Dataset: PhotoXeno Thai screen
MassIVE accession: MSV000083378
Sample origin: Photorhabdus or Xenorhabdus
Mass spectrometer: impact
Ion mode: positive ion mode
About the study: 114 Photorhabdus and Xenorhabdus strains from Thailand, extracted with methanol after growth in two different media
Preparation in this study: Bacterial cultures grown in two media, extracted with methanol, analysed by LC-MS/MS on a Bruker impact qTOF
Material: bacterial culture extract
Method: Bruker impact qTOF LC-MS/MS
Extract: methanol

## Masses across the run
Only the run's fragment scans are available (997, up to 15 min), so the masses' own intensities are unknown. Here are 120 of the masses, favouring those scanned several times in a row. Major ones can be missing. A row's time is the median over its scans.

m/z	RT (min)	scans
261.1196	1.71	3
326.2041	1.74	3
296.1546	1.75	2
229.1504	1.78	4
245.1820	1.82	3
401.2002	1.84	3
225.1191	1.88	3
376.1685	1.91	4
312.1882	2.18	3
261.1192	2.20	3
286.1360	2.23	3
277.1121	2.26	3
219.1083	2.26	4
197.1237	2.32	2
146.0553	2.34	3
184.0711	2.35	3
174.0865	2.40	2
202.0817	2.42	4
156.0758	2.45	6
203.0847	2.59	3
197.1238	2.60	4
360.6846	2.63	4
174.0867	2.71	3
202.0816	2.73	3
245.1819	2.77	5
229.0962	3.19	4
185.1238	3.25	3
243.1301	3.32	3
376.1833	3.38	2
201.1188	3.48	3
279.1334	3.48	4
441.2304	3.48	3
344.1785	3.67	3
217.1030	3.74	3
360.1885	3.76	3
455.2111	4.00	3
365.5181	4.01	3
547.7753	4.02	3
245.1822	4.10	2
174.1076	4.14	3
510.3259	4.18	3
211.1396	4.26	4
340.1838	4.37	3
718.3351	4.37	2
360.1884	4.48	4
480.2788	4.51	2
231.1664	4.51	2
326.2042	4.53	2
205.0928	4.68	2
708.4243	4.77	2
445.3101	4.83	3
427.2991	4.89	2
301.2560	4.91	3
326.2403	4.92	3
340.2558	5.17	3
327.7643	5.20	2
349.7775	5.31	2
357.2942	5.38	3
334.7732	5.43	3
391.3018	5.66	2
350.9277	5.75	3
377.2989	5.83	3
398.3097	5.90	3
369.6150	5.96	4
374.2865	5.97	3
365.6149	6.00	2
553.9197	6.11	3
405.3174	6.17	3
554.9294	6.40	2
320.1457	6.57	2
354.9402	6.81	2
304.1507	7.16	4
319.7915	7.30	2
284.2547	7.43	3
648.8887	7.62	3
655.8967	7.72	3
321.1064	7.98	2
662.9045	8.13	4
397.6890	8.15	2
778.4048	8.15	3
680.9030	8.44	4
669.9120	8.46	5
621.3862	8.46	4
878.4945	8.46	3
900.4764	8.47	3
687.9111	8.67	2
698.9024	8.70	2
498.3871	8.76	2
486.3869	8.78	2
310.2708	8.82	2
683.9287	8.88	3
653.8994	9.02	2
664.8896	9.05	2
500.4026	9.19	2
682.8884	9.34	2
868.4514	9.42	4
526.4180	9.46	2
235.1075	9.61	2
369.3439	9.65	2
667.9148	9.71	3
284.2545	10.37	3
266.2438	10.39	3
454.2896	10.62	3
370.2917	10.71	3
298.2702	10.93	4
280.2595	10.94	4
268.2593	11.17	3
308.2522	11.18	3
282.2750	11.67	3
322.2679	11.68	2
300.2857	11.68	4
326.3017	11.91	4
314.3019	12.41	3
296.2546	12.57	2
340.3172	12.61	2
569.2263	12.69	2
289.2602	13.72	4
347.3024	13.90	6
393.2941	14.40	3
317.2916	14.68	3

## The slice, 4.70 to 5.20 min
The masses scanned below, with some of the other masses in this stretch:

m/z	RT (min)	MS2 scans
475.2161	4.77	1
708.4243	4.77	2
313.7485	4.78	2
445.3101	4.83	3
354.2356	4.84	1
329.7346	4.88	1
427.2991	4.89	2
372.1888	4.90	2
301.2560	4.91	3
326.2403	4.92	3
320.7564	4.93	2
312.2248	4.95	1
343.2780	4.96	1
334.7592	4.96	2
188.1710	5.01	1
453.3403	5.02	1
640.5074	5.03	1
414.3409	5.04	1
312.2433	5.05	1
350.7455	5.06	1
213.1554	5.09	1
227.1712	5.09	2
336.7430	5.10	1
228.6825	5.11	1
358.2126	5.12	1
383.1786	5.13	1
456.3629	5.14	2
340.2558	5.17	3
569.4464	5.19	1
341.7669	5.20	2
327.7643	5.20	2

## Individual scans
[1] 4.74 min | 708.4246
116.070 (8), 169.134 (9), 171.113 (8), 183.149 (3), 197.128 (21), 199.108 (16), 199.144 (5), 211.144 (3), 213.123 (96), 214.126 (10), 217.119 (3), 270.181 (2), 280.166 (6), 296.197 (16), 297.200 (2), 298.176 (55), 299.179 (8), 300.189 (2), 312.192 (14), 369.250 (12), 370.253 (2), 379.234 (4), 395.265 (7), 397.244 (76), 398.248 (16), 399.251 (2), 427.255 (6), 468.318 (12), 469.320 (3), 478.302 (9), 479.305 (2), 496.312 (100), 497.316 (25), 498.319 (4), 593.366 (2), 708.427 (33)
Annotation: Likely CC(C)C(NC(=O)C(NC(=O)C1CCCN1C(=O)C(N)C(C)O)C(C)C)C(=O)NC(C(=O)N1CCCC1C(=O)N1CCCC1C(=O)O)C(C)C or a close isomer (C34H57N7O9, [M+H]+). Class: Polypeptides.
Annotated peaks:
116.070: C5H10NO2+
169.134: C9H17N2O+
171.113: C8H15N2O2+
197.128: C10H17N2O2+
199.108: C9H15N2O3+
199.144: C10H19N2O2+
213.123: C10H17N2O3+
708.427: precursor

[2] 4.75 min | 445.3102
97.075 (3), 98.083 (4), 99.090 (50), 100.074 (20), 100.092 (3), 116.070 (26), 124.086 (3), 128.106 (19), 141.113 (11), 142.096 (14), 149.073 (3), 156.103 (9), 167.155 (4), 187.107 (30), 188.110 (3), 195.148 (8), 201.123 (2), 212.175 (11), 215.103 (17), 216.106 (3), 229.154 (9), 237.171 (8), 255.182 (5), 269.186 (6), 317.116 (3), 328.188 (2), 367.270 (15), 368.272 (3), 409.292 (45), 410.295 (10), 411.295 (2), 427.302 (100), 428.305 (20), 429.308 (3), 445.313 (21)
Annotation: Ion formula C20H41N6O5+; adduct and structure open. Another ion of the same compound would help confirm this.
Annotated peaks:
99.090: C5H11N2+
100.074: C5H10NO+
116.070: C5H10NO2+
128.106: C7H14NO+
141.113: C6H13N4+
142.096: C6H12N3O+
156.103: C8H14NO2+
187.107: C8H15N2O3+
195.148: C11H19N2O+
212.175: C11H22N3O+
229.154: C11H21N2O3+
367.270: C19H35N4O3+ loss of CH6N2O2
409.292: C20H37N6O3+ loss of 2 H2O
427.302: C20H39N6O4+ loss of H2O
445.313: precursor

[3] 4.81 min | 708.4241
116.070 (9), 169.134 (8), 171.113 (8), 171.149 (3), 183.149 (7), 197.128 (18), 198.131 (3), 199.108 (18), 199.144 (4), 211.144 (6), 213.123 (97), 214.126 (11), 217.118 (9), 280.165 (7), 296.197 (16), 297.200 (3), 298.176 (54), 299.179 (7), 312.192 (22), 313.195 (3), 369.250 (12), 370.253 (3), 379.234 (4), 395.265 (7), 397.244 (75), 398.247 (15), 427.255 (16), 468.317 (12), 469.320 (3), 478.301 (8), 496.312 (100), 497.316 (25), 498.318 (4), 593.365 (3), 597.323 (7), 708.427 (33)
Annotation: Likely CC(C)C(NC(=O)C(NC(=O)C1CCCN1C(=O)C(N)C(C)O)C(C)C)C(=O)NC(C(=O)N1CCCC1C(=O)N1CCCC1C(=O)O)C(C)C or a close isomer (C34H57N7O9, [M+H]+). Class: Polypeptides.
Annotated peaks:
116.070: C5H10NO2+
169.134: C9H17N2O+
171.113: C8H15N2O2+
183.149: C10H19N2O+
197.128: C10H17N2O2+
199.108: C9H15N2O3+
211.144: C11H19N2O2+
213.123: C10H17N2O3+
708.427: precursor

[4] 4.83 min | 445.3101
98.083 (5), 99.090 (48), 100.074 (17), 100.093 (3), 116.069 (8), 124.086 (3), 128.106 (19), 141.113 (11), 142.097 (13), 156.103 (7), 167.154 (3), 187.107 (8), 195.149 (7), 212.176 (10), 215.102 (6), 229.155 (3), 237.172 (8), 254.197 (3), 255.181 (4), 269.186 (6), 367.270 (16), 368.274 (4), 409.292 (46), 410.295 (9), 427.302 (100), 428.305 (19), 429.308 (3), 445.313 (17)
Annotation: Ion formula C20H41N6O5+; adduct and structure open. Another ion of the same compound would help confirm this.
Annotated peaks:
99.090: C5H11N2+
100.074: C5H10NO+
116.069: C5H10NO2+
128.106: C7H14NO+
141.113: C6H13N4+
142.097: C6H12N3O+
156.103: C8H14NO2+
187.107: C8H15N2O3+
195.149: C11H19N2O+
212.176: C11H22N3O+
237.172: C12H21N4O+
367.270: C19H35N4O3+ loss of CH6N2O2
409.292: C20H37N6O3+ loss of 2 H2O
427.302: C20H39N6O4+ loss of H2O
445.313: precursor

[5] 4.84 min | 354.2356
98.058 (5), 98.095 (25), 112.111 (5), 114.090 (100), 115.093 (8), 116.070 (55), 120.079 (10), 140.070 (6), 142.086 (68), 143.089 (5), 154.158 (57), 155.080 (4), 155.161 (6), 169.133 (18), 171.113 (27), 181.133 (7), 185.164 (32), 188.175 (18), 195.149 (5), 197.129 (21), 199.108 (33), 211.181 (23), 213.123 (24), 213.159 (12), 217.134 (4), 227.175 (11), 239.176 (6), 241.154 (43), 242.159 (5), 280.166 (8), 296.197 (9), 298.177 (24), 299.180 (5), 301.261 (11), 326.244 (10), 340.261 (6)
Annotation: Tentative composition C18H32N3O4+.
Annotated peaks:
98.058: C5H8NO+
98.095: C6H12N+
112.111: C7H14N+
114.090: C6H12NO+
116.070: C5H10NO2+
120.079: C8H10N+
140.070: C7H10NO2+
142.086: C7H12NO2+
154.158: C10H20N+
155.080: C7H11N2O2+
169.133: C9H17N2O+
171.113: C8H15N2O2+
181.133: C10H17N2O+
185.164: C10H21N2O+
188.175: C9H22N3O+
195.149: C11H19N2O+
197.129: C10H17N2O2+
199.108: C9H15N2O3+
211.181: C12H23N2O+
213.123: C10H17N2O3+
213.159: C11H21N2O2+
227.175: C12H23N2O2+
239.176: C13H23N2O2+
280.166: C14H22N3O3+ loss of C4H10O
296.197: C15H26N3O3+ loss of C3H6O
298.177: C14H24N3O4+ loss of C4H8
326.244: C17H32N3O3+ loss of CO

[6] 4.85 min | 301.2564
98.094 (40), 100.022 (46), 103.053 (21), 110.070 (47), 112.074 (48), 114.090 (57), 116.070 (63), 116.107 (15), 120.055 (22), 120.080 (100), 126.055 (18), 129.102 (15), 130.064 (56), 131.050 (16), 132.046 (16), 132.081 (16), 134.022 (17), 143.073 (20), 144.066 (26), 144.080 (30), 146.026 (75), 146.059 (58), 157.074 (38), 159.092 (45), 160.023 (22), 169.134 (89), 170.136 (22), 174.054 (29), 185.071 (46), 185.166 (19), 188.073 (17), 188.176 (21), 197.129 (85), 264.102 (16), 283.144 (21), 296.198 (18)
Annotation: By mass alone: 116.070 C5H10NO2+, 98.094 C6H12N+.

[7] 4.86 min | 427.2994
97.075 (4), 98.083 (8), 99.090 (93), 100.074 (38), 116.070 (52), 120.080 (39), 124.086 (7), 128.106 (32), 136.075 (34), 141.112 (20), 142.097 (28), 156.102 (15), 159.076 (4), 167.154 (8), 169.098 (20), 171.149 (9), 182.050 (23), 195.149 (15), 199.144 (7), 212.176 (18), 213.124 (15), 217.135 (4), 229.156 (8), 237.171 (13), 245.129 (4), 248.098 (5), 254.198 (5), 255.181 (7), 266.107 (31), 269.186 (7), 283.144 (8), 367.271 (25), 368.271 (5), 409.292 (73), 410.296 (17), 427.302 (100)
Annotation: Tentatively leupeptin, CC(=O)NC(CC(C)C)C(=O)NC(CC(C)C)C(=O)NC(C=O)CCCNC(=N)N or a related isomer (C20H38N6O4, [M+H]+). Class: Carboxylic acids and derivatives.
Annotated peaks:
97.075: C5H9N2+
99.090: C5H11N2+
100.074: C5H10NO+
116.070: C5H10NO2+
120.080: C8H10N+
124.086: C6H10N3+
128.106: C7H14NO+
136.075: C8H10NO+
141.112: C6H13N4+
142.097: C6H12N3O+
156.102: C8H14NO2+
159.076: C6H11N2O3+
167.154: C10H19N2+
169.098: C8H13N2O2+
171.149: C9H19N2O+
195.149: C11H19N2O+
199.144: C10H19N2O2+
212.176: C11H22N3O+
237.171: C12H21N4O+
254.198: C12H24N5O+
255.181: C12H23N4O2+
367.271: C19H35N4O3+ loss of CH4N2O
409.292: C20H37N6O3+ loss of H2O
427.302: precursor
Candidates for C20H38N6O4 [M+H]+, with the chance of each:
leupeptin, CC(=O)NC(CC(C)C)C(=O)NC(CC(C)C)C(=O)NC(C=O)CCCNC(=N)N (0.15)
CCC(C)C(NC(=O)C(CC(C)C)NC(C)=O)C(=O)NC1CCCN(C(=N)N)C1O (0.04)
other (0.81)

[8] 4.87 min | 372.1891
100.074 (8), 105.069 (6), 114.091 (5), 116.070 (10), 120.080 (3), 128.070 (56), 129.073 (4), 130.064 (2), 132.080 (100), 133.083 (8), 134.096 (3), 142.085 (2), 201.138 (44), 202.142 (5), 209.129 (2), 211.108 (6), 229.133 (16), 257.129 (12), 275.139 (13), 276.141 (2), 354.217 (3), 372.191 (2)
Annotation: Tentative composition C20H26N3O4+.
Annotated peaks:
100.074: C5H10NO+
105.069: C8H9+
114.091: C6H12NO+
116.070: C5H10NO2+
128.070: C6H10NO2+
132.080: C9H10N+
201.138: C13H17N2+
211.108: C10H15N2O3+
229.133: C14H17N2O+
257.129: C15H17N2O2+
275.139: C15H19N2O3+ loss of C5H7NO
372.191: precursor

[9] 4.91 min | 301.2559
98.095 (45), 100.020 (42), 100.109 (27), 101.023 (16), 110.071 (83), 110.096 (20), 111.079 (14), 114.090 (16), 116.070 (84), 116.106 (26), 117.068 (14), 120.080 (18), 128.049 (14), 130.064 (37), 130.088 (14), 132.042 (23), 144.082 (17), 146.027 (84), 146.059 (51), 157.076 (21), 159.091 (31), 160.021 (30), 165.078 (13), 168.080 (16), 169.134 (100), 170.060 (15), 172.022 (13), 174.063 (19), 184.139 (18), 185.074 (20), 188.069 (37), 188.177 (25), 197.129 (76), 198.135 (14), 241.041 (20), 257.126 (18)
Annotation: By mass alone: 116.070 C5H10NO2+, 98.095 C6H12N+.

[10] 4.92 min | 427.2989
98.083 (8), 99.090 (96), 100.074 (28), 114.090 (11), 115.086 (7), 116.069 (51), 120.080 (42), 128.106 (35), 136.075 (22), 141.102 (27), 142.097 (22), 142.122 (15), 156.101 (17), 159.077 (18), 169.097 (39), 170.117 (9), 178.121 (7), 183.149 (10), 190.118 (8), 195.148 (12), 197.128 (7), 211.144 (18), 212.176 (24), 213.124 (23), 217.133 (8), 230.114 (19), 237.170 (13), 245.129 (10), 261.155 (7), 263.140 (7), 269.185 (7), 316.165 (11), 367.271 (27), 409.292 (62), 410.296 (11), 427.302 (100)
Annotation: Tentatively leupeptin, CC(=O)NC(CC(C)C)C(=O)NC(CC(C)C)C(=O)NC(C=O)CCCNC(=N)N or a related isomer (C20H38N6O4, [M+H]+). Class: Carboxylic acids and derivatives.
Annotated peaks:
99.090: C5H11N2+
100.074: C5H10NO+
114.090: C6H12NO+
115.086: C5H11N2O+
116.069: C5H10NO2+
120.080: C8H10N+
128.106: C7H14NO+
136.075: C8H10NO+
141.102: C7H13N2O+
142.097: C6H12N3O+
142.122: C8H16NO+
156.101: C8H14NO2+
159.077: C6H11N2O3+
169.097: C8H13N2O2+
170.117: C9H16NO2+
178.121: C11H16NO+
183.149: C10H19N2O+
190.118: C7H16N3O3+
195.148: C11H19N2O+
197.128: C10H17N2O2+
211.144: C11H19N2O2+
212.176: C11H22N3O+
217.133: C13H17N2O+
237.170: C12H21N4O+
261.155: C10H21N4O4+
367.271: C19H35N4O3+ loss of CH4N2O
409.292: C20H37N6O3+ loss of H2O
427.302: precursor
Candidates for C20H38N6O4 [M+H]+, with the chance of each:
leupeptin, CC(=O)NC(CC(C)C)C(=O)NC(CC(C)C)C(=O)NC(C=O)CCCNC(=N)N (0.15)
CCC(C)C(NC(=O)C(CC(C)C)NC(C)=O)C(=O)NC1CCCN(C(=N)N)C1O (0.04)
other (0.81)

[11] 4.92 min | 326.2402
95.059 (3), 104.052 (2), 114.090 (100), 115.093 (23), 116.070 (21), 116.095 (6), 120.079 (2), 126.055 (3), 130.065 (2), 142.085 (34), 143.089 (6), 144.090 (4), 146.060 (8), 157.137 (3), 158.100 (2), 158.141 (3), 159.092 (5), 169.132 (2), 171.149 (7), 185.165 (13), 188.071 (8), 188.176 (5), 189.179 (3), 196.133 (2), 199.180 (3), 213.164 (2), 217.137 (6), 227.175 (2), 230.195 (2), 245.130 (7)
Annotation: By mass alone: 116.070 C5H10NO2+. Ranked ion formulas (unconfirmed): C17H32N3O3+, score 0.22.

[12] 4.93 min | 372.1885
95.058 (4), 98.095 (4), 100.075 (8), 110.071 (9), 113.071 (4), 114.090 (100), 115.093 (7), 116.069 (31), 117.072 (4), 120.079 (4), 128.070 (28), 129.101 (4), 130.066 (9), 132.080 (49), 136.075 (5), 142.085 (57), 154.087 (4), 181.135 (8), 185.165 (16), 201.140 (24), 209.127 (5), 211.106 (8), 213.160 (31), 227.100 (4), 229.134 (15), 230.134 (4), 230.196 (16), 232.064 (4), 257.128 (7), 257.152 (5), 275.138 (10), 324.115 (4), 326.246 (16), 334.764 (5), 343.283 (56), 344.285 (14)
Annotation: Ion C20H26N3O4+, likely [M+H]+ of C20H25N3O4; structure open. Class: Carboxylic acids and derivatives. A better scan would help confirm this.
Annotated peaks:
98.095: C6H12N+
100.075: C5H10NO+
110.071: C5H8N3+
114.090: C6H12NO+
116.069: C5H10NO2+
120.079: C8H10N+
128.070: C6H10NO2+
130.066: C9H8N+
132.080: C9H10N+
136.075: C8H10NO+
142.085: C7H12NO2+
185.165: C10H21N2O+
201.140: C13H17N2+
209.127: C11H17N2O2+
211.106: C10H15N2O3+
213.160: C11H21N2O2+
227.100: C10H15N2O4+
229.134: C14H17N2O+
257.128: C15H17N2O2+
257.152: C17H21O2+
275.138: C15H19N2O3+ loss of C5H7NO

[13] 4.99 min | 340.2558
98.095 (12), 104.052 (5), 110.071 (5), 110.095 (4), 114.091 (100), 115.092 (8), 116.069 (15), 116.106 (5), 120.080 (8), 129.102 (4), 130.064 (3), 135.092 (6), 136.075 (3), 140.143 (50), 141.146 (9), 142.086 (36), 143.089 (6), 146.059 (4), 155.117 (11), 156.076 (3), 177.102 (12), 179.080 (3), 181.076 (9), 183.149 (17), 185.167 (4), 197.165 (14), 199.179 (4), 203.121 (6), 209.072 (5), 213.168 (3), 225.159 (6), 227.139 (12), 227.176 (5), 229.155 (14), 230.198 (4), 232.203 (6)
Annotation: By mass alone: 140.143 C9H18N+, 116.069 C5H10NO2+, 98.095 C6H12N+. Ranked ion formulas (unconfirmed): C18H34N3O3+, score 0.32.

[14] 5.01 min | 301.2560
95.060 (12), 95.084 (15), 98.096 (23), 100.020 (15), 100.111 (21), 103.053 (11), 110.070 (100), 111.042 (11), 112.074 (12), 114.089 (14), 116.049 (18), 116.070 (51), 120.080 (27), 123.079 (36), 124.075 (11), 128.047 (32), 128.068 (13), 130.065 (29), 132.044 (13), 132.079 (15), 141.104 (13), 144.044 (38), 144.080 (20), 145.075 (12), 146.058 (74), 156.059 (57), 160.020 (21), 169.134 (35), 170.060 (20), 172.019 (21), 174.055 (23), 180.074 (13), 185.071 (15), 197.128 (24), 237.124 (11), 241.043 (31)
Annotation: By mass alone: 116.070 C5H10NO2+, 100.111 C6H14N+, 98.096 C6H12N+.

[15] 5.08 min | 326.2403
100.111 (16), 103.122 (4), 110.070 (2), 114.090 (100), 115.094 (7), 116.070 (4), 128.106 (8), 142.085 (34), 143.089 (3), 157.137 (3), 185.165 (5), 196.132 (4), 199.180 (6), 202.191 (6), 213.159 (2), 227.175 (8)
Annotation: By mass alone: 100.111 C6H14N+. Ranked ion formulas (unconfirmed): C17H32N3O3+, score 0.24.

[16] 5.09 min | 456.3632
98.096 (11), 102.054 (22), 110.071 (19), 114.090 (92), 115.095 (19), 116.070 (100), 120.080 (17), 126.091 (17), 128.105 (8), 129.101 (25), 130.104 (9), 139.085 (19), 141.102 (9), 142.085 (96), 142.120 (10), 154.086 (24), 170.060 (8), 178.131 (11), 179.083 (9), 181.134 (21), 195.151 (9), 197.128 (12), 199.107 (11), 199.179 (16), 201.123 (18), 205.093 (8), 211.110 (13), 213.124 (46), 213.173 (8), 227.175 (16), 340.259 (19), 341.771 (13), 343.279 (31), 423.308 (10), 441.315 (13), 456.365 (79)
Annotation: By mass alone: 116.070 C5H10NO2+, 102.054 C4H8NO2+, 98.096 C6H12N+.

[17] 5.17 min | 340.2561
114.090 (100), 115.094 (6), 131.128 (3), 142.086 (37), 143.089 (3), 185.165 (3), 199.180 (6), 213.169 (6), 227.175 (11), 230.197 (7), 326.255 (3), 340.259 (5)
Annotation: Ranked ion formulas (unconfirmed): C18H34N3O3+, score 0.36.

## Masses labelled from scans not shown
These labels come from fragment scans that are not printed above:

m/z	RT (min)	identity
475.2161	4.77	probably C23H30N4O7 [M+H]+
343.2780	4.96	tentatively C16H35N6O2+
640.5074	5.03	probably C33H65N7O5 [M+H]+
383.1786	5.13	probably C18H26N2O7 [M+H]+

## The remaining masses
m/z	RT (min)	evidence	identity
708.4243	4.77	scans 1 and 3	likely CC(C)C(NC(=O)C(NC(=O)C1CCCN1C(=O)C(N)C(C)O)C(C)C)C(=O)NC(C(=O)N1CCCC1C(=O)N1CCCC1C(=O)O)C(C)C or an isomer, C34H57N7O9 [M+H]+
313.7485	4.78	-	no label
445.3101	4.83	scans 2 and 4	probably C20H41N6O5+
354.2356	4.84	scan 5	tentatively C18H32N3O4+
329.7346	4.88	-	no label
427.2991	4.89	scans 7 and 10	tentatively leupeptin or an isomer, C20H38N6O4 [M+H]+
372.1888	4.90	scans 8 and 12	probably C20H25N3O4 [M+H]+
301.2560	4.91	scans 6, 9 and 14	no label
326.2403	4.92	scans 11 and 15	no label
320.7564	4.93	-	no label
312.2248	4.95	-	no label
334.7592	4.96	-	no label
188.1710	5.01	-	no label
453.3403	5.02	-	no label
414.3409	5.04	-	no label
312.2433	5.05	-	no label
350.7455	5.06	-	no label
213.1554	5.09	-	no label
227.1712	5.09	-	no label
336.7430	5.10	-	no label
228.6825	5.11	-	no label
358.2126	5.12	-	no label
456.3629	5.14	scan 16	no label
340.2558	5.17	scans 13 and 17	no label
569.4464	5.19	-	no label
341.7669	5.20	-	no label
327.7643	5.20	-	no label